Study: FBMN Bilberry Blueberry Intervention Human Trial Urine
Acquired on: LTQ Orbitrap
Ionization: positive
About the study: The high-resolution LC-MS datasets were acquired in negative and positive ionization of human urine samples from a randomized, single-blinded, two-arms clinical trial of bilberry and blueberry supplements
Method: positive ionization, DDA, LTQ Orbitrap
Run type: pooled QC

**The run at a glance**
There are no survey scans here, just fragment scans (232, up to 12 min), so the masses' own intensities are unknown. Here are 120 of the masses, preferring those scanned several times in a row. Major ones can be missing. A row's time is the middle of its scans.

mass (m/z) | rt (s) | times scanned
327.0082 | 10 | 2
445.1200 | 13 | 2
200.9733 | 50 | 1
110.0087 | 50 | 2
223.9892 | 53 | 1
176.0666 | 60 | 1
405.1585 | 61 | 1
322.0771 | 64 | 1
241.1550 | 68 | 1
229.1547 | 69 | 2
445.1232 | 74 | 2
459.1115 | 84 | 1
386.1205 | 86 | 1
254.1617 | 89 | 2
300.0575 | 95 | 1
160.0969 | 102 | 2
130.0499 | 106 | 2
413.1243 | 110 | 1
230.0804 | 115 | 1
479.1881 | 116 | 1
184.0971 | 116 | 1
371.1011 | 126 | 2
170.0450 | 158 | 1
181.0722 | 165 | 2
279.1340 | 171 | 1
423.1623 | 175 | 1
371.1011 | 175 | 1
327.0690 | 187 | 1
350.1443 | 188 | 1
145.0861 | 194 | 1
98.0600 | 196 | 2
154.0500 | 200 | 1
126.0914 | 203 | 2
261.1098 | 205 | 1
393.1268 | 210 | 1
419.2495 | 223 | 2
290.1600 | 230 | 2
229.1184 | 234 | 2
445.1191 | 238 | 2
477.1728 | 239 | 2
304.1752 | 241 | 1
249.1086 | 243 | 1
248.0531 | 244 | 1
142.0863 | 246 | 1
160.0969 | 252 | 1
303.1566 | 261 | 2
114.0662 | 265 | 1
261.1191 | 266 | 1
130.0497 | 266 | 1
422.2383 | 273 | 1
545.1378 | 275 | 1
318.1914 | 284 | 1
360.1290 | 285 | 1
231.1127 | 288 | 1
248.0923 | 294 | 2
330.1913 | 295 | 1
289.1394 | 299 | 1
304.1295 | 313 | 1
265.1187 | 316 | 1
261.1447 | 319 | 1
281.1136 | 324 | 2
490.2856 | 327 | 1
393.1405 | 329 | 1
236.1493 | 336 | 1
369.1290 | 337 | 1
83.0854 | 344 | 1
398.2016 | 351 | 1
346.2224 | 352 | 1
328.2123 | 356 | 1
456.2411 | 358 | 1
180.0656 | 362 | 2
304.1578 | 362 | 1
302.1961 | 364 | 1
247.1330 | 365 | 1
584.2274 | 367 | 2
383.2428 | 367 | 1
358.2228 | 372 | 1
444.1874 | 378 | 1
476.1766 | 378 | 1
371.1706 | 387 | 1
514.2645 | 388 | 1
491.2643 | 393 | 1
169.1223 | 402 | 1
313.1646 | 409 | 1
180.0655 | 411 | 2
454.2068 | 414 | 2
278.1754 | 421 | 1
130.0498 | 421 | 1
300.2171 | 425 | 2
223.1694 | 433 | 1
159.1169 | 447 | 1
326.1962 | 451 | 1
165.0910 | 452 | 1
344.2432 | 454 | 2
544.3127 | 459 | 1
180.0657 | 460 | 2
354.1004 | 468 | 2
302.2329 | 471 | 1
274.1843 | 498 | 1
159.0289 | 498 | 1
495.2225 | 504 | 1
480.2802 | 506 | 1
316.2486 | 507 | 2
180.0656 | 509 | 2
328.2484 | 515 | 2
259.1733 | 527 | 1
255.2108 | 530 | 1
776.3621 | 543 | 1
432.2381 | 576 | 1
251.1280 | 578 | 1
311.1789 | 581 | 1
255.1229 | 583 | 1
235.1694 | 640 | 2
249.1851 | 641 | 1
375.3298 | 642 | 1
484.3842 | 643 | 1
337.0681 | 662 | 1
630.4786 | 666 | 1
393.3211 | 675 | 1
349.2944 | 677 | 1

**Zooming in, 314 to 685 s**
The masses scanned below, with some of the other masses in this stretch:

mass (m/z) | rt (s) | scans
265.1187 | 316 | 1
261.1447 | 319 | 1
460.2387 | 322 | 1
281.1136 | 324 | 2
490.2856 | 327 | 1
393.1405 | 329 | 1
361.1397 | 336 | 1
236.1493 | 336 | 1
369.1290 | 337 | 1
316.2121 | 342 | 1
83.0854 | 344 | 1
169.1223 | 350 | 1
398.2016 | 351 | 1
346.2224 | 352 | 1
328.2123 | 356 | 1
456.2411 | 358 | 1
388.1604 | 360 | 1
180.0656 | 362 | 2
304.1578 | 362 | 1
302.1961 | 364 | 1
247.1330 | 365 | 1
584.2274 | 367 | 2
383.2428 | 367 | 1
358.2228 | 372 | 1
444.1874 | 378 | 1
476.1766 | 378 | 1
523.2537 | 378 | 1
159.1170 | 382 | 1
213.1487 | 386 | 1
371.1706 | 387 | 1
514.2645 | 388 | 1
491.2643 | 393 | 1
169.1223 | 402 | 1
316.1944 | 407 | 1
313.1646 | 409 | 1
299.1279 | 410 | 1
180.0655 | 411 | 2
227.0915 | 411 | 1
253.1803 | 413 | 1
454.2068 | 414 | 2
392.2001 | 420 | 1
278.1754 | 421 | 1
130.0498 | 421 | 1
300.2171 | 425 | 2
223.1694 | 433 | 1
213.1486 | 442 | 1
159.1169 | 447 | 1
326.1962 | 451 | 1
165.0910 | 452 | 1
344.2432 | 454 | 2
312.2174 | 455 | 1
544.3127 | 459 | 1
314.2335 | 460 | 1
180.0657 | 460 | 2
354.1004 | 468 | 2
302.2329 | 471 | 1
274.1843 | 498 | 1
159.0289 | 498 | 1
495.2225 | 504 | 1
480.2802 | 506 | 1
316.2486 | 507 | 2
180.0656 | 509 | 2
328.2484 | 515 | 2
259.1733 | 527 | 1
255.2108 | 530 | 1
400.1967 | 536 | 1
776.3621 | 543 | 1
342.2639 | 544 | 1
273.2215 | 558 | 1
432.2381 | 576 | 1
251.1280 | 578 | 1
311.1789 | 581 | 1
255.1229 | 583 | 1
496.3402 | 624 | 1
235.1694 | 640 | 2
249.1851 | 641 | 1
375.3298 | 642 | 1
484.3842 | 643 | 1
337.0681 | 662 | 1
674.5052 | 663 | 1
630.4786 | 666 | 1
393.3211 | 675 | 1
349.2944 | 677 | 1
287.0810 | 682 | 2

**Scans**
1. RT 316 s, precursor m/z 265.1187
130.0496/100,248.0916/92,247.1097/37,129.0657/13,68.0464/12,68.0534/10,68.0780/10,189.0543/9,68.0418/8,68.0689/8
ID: Tentative composition C13H17N2O4+. A better scan would help confirm this.
Fragment ions: 248.0916 C13H14NO4+ (NH3 lost); 189.0543 C11H9O3+ (C2H8N2O lost); 130.0496 C5H8NO3+ (C8H9NO lost); 129.0657 C5H9N2O2+ (C8H8O2 lost)

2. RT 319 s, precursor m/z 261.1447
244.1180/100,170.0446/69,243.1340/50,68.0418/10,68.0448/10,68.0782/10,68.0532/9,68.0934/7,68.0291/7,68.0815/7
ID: Precursor loses NH3 to 244.1180, H2O to 243.1340. Formula: undetermined. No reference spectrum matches.

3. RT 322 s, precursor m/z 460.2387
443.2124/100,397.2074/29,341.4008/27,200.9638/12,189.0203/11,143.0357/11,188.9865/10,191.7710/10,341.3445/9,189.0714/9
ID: Precursor loses NH3 to 443.2124. Formula: undetermined. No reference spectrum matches.

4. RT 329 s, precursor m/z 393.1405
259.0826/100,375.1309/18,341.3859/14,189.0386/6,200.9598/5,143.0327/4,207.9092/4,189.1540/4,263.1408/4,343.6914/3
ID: Tentatively Riboflavol, Cc1cc2nc3c(=O)n(O)c(=O)nc-3n(CC(O)C(O)C(O)CO)c2cc1C or a related isomer (C17H20N4O7, [M+H]+).
Fragment ions: 259.0826 C12H11N4O3+ (C5H10O4 lost); 189.0386 C7H9O6+; 143.0327 C6H7O4+
Possible structures for C17H20N4O7 [M+H]+ (probability): Riboflavol, Cc1cc2nc3c(=O)n(O)c(=O)nc-3n(CC(O)C(O)C(O)CO)c2cc1C, p=0.21; Cc1cc2nc3c(=O)[nH]c(=O)nc-3n(CC(O)C(O)C(O)CO)c2cc1CO, p=0.17; COc1cc2c(cc1C)nc1c(=O)[nH]c(=O)nc-1n2CC(O)C(O)C(O)CO, p=0.05; other, p=0.57

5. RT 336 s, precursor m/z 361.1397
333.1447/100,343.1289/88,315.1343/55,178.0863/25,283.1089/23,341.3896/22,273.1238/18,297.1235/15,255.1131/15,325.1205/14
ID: C18H21N2O6+; most likely C18H20N2O6 as [M+H]+. No structure assigned.
Fragment ions: 343.1289 C18H19N2O5+ (H2O lost); 333.1447 C17H21N2O5+ (CO lost); 315.1343 C17H19N2O4+ (CH2O2 lost); 297.1235 C17H17N2O3+ (CH2O2 + H2O lost); 255.1131 C15H15N2O2+ (C3H6O4 lost); 178.0863 C10H12NO2+ (C8H9NO4 lost)

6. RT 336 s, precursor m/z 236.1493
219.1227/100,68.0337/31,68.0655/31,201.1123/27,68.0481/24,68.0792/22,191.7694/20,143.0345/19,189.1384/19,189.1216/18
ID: Tentative composition C10H22NO5+. Much of the strong signal is not assigned to this ion.

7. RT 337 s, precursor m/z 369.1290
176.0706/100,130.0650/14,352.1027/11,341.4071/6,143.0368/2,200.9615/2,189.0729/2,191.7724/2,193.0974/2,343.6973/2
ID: Tentative composition C16H21N2O8+.
Fragment ions: 352.1027 C16H18NO8+ (NH3 lost); 176.0706 C10H10NO2+ (C6H11NO6 lost); 130.0650 C9H8N+
Possible structures for C16H17NO8 [M+NH4]+ (probability): Indolylacetylglucuronide, O=C(Cc1c[nH]c2ccccc12)OC1OC(C(=O)O)C(O)C(O)C1O, p=0.23; O=C(O)Cc1cn(C2OC(C(=O)O)C(O)C(O)C2O)c2ccccc12 (in silico), p=0.06; other, p=0.71

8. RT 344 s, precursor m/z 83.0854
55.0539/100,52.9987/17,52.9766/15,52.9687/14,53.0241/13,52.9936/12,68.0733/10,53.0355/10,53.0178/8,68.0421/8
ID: Tentative composition C6H11+.

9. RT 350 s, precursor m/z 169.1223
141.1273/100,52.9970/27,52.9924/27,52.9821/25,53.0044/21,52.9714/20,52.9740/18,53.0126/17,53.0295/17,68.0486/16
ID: C10H17O2+; most likely C10H16O2 as [M+H]+. No structure assigned. Much of the strong signal is not assigned to this ion.

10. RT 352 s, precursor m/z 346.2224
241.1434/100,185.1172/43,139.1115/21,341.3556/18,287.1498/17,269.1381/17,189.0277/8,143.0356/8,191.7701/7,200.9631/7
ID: Ion formula C17H32NO6+; adduct and structure open. A better scan would help confirm this.
Fragment ions: 269.1381 C14H21O5+; 241.1434 C13H21O4+ (C4H11NO2 lost); 185.1172 C10H17O3+ (C7H15NO3 lost); 139.1115 C9H15O+

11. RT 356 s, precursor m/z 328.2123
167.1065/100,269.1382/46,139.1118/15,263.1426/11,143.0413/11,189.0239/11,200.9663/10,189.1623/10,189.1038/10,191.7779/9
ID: Precursor loses C3H9N to 269.1382. Tentative formulas, best first: C17H30NO5+ 0.20. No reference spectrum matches.

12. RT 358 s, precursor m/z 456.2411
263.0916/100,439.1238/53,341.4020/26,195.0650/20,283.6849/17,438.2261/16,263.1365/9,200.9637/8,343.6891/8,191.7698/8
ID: Ion formula C23H38NO6S+; adduct and structure open. A better scan would help confirm this.
Fragment ions: 263.0916 C14H15O5+; 195.0650 C10H11O4+

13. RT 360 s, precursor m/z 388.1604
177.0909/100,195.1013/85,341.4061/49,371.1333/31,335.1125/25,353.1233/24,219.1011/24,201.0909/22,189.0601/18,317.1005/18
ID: Tentative composition C17H26NO9+. Class: Organooxygen compounds.
Fragment ions: 371.1333 C17H23O9+ (NH3 lost); 353.1233 C17H21O8+ (H2O + NH3 lost); 335.1125 C17H19O7+ (2 H2O + NH3 lost); 317.1005 C17H17O6+; 219.1011 C13H15O3+ (C4H11NO6 lost); 201.0909 C13H13O2+; 195.1013 C11H15O3+ (C6H11NO6 lost); 177.0909 C11H13O2+

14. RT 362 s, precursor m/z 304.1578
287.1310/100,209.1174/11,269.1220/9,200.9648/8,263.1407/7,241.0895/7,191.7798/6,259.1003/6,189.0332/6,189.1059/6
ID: Tentative composition C14H26NO4S+. A better scan would help confirm this.
Fragment ions: 287.1310 C14H23O4S+ (NH3 lost); 241.0895 C12H17O3S+; 209.1174 C12H17O3+

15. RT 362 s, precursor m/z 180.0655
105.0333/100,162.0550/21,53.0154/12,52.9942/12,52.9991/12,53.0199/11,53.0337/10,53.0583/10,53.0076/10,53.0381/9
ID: Tentatively Hippuric acid, O=C(O)CNC(=O)c1ccccc1 or a related isomer (C9H9NO3, [M+H]+).
Fragment ions: 162.0550 C9H8NO2+ (H2O lost); 105.0333 C7H5O+ (C2H5NO2 lost); 53.0381 C4H5+ (C5H5NO3 lost)

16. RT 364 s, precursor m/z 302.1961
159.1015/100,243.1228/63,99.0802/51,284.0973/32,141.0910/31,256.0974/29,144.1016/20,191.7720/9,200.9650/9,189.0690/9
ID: Tentative composition C15H28NO5+. Another ion of the same compound would help confirm this.
Fragment ions: 243.1228 C12H19O5+ (C3H9N lost); 159.1015 C8H15O3+ (C7H13NO2 lost); 144.1016 C7H14NO2+ (C8H14O3 lost); 141.0910 C8H13O2+ (C7H15NO3 lost); 99.0802 C6H11O+

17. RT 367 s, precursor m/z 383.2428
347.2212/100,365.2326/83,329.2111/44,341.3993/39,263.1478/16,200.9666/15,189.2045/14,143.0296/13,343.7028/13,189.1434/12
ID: Tentative composition C21H35O6+.
Fragment ions: 365.2326 C21H33O5+ (H2O lost); 347.2212 C21H31O4+ (2 H2O lost); 329.2111 C21H29O3+ (3 H2O lost); 263.1478 C12H23O6+ (C9H12 lost)

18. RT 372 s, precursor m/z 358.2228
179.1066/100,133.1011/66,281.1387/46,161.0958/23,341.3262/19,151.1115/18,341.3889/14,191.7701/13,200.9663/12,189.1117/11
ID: Ion formula C18H32NO6+; adduct and structure open. A better scan would help confirm this.
Fragment ions: 281.1387 C15H21O5+; 189.1117 C9H17O4+ (C9H15NO2 lost); 179.1066 C11H15O2+ (C7H17NO4 lost); 161.0958 C11H13O+; 151.1115 C10H15O+; 133.1011 C10H13+

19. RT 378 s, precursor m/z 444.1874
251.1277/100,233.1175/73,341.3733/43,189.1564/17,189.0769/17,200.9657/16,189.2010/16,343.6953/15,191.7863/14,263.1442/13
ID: Tentative composition C20H30NO10+. A better scan would help confirm this.
Fragment ions: 251.1277 C14H19O4+ (C6H11NO6 lost); 233.1175 C14H17O3+

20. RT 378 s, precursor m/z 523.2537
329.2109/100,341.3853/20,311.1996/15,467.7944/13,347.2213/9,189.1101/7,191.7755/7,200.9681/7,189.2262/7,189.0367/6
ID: C27H39O10+; most likely C27H38O10 as [M+H]+. No structure assigned.
Fragment ions: 347.2213 C21H31O4+ (C6H8O6 lost); 329.2109 C21H29O3+ (C6H10O7 lost); 311.1996 C21H27O2+

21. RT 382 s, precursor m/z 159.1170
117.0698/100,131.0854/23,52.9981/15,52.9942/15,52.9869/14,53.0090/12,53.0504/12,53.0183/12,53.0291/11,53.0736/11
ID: Tentative composition C12H15+. A better scan would help confirm this. Much of the strong signal is not assigned to this ion.

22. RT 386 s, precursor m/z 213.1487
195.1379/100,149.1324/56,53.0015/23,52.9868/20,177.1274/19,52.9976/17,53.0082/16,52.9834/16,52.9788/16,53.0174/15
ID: Ion formula C12H21O3+; adduct and structure open. Much of the strong signal is not assigned to this ion.

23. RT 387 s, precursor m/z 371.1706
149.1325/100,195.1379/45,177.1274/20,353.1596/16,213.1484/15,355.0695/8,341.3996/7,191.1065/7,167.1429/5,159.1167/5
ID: C18H27O8+; most likely C18H26O8 as [M+H]+. No structure assigned.
Fragment ions: 353.1596 C18H25O7+ (H2O lost); 213.1484 C12H21O3+ (C6H6O5 lost); 195.1379 C12H19O2+ (C6H8O6 lost); 191.1065 C12H15O2+ (C6H12O6 lost); 177.1274 C12H17O+ (C6H10O7 lost); 167.1429 C11H19O+; 159.1167 C12H15+; 149.1325 C11H17+

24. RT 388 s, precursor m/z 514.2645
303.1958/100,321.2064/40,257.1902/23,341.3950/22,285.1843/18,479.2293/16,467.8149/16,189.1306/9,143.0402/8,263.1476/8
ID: C25H40NO10+; most likely C25H36O10 as [M+NH4]+. No structure assigned.
Fragment ions: 321.2064 C19H29O4+ (C6H11NO6 lost); 303.1958 C19H27O3+; 285.1843 C19H25O2+; 263.1476 C12H23O6+; 257.1902 C18H25O+

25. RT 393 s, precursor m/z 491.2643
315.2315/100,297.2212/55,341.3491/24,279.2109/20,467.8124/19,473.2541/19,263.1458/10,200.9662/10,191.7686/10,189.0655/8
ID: C27H39O8+; most likely C27H38O8 as [M+H]+. No structure assigned.
Fragment ions: 315.2315 C21H31O2+ (C6H8O6 lost); 297.2212 C21H29O+ (C6H10O7 lost); 279.2109 C21H27+

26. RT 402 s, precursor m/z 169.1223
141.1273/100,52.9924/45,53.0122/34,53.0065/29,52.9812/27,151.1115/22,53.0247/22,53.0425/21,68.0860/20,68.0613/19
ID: C10H17O2+; most likely C10H16O2 as [M+H]+. No structure assigned. Much of the strong signal is not assigned to this ion.

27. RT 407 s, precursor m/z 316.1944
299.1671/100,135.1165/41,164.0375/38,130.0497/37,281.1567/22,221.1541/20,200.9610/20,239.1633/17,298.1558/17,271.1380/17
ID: Precursor loses NH3 to 299.1671, H2O + NH3 to 281.1567. Tentative formulas, best first: C16H30NO3S+ 0.29. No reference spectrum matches.

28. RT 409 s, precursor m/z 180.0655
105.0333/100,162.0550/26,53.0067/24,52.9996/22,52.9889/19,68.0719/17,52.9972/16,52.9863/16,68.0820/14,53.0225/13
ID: Tentatively Hippuric acid, O=C(O)CNC(=O)c1ccccc1 or a related isomer (C9H9NO3, [M+H]+).

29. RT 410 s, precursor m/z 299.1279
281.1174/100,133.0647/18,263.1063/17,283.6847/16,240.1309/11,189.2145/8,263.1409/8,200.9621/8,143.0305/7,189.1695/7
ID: Ion formula C18H19O4+; adduct and structure open. A better scan would help confirm this.
Fragment ions: 281.1174 C18H17O3+ (H2O lost); 263.1063 C18H15O2+ (2 H2O lost); 133.0647 C9H9O+ (C9H10O3 lost)

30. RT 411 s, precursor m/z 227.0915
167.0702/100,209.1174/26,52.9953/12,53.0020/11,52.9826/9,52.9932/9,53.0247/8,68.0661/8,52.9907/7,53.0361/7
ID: Tentative composition C11H15O5+.
Fragment ions: 167.0702 C9H11O3+ (C2H4O2 lost); 53.0020 C3HO+ (C8H14O4 lost)

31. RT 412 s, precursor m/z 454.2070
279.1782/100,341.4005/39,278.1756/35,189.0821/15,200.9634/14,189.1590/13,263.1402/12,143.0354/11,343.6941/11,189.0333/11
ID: Tentative composition C22H32NO9+.

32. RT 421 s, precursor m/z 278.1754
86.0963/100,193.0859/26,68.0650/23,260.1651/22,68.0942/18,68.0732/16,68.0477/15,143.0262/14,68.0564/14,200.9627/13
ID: Tentative composition C16H24NO3+. Much of the strong signal is not assigned to this ion.

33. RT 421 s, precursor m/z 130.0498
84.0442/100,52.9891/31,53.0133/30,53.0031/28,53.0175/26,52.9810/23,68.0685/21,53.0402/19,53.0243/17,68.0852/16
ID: Ion formula C5H8NO3+; adduct and structure open. Much of the strong signal is not assigned to this ion.

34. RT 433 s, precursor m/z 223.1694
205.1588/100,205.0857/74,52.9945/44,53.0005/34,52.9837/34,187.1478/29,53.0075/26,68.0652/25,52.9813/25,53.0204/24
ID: Tentative composition C14H23O2+. Much of the strong signal is not assigned to this ion.

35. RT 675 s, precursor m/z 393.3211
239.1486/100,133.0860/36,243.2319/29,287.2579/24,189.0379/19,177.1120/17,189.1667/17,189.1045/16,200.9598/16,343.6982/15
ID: C21H45O6+; most likely C21H44O6 as [M+H]+. No structure assigned.
Fragment ions: 287.2579 C17H35O3+ (C4H10O3 lost); 243.2319 C15H31O2+ (C6H14O4 lost); 239.1486 C10H23O6+ (C11H22 lost)
Possible structures for C21H44O6 [M+H]+ (probability): 2-[2-[2-[2-(2-undecoxyethoxy)ethoxy]ethoxy]ethoxy]ethanol, CCCCCCCCCCCOCCOCCOCCOCCOCCO, p=0.23; CCCCCCCC(C)CCOCCOCCOCCOCCOCCO, p=0.06; CCCCCCCCC(C)COCCOCCOCCOCCOCCO, p=0.04; CCCC(CCCCC(C)C)OCCOCCOCCOCCOCCO, p=0.04; CCCCCCCCC(CC)OCCOCCOCCOCCOCCO, p=0.04; other, p=0.59

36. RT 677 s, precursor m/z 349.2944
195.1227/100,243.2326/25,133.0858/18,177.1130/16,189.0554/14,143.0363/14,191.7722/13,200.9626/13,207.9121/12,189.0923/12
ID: C19H41O5+; most likely C19H40O5 as [M+H]+. No structure assigned.

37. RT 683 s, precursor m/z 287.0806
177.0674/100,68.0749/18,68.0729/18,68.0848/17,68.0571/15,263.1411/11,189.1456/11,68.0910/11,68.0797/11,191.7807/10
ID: Tentative composition C9H21O6P2+. A better scan would help confirm this. Much of the strong signal is not assigned to this ion.

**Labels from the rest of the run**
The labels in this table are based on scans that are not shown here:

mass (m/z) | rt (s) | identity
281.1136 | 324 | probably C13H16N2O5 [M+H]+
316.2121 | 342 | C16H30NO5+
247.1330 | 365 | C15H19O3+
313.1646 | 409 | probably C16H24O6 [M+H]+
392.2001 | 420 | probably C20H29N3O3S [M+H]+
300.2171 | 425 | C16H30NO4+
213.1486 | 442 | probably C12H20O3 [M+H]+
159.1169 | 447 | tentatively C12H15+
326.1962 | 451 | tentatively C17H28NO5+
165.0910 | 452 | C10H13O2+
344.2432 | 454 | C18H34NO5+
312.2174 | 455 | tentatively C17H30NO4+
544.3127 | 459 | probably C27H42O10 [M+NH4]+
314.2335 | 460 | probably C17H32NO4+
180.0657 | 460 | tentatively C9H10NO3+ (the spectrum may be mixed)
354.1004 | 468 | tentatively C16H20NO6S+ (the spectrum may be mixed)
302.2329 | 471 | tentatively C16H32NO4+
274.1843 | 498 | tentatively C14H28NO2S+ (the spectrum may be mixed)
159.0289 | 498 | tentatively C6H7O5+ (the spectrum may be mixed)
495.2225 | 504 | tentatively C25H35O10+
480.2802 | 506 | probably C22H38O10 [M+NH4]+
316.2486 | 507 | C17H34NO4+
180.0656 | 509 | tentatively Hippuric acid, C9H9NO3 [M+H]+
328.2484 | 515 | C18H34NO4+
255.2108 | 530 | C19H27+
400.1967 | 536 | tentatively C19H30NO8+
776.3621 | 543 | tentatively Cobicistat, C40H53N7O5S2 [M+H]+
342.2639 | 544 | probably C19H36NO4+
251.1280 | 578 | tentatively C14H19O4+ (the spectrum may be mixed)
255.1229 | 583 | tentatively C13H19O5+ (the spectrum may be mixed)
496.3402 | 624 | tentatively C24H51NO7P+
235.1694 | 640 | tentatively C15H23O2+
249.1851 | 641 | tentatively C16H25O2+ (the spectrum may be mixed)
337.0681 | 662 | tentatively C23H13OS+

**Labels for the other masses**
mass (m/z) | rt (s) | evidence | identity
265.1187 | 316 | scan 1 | tentatively C13H17N2O4+
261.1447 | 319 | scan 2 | no label
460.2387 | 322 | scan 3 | no label
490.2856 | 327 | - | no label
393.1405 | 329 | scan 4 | tentatively Riboflavol or an isomer, C17H20N4O7 [M+H]+
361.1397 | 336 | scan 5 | probably C18H20N2O6 [M+H]+
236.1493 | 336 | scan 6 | tentatively C10H22NO5+ (the spectrum may be mixed)
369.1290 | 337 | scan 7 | tentatively C16H21N2O8+
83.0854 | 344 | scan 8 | tentatively C6H11+
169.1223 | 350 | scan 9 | probably C10H16O2 [M+H]+ (the spectrum may be mixed)
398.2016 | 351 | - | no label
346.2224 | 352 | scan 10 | probably C17H32NO6+
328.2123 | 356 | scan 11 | no label
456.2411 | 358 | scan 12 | probably C23H38NO6S+
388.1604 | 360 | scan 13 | tentatively C17H26NO9+
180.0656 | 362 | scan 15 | tentatively Hippuric acid or an isomer, C9H9NO3 [M+H]+
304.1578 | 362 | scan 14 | tentatively C14H26NO4S+
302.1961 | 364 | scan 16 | tentatively C15H28NO5+
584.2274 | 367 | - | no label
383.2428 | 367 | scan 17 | tentatively C21H35O6+
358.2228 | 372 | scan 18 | probably C18H32NO6+
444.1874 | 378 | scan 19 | tentatively C20H30NO10+
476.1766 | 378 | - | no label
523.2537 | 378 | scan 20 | probably C27H38O10 [M+H]+
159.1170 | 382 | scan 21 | tentatively C12H15+ (the spectrum may be mixed)
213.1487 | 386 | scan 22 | probably C12H21O3+ (the spectrum may be mixed)
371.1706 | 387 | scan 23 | probably C18H26O8 [M+H]+
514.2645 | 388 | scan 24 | probably C25H36O10 [M+NH4]+
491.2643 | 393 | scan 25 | probably C27H38O8 [M+H]+
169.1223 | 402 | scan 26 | probably C10H16O2 [M+H]+ (the spectrum may be mixed)
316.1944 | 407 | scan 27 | no label
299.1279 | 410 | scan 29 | probably C18H19O4+
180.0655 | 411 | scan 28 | tentatively Hippuric acid or an isomer, C9H9NO3 [M+H]+
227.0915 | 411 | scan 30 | tentatively C11H15O5+
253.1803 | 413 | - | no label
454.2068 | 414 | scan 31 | tentatively C22H32NO9+
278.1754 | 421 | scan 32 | tentatively C16H24NO3+ (the spectrum may be mixed)
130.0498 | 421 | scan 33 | probably C5H8NO3+ (the spectrum may be mixed)
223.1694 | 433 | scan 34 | tentatively C14H23O2+ (the spectrum may be mixed)
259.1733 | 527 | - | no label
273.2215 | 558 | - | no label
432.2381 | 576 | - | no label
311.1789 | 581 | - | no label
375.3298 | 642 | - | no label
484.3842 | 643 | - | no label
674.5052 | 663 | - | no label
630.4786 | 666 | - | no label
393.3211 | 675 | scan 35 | probably C21H44O6 [M+H]+
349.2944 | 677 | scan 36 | probably C19H40O5 [M+H]+
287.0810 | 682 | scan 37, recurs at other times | tentatively C9H21O6P2+ (the spectrum may be mixed) (perhaps background, or a peak's tail)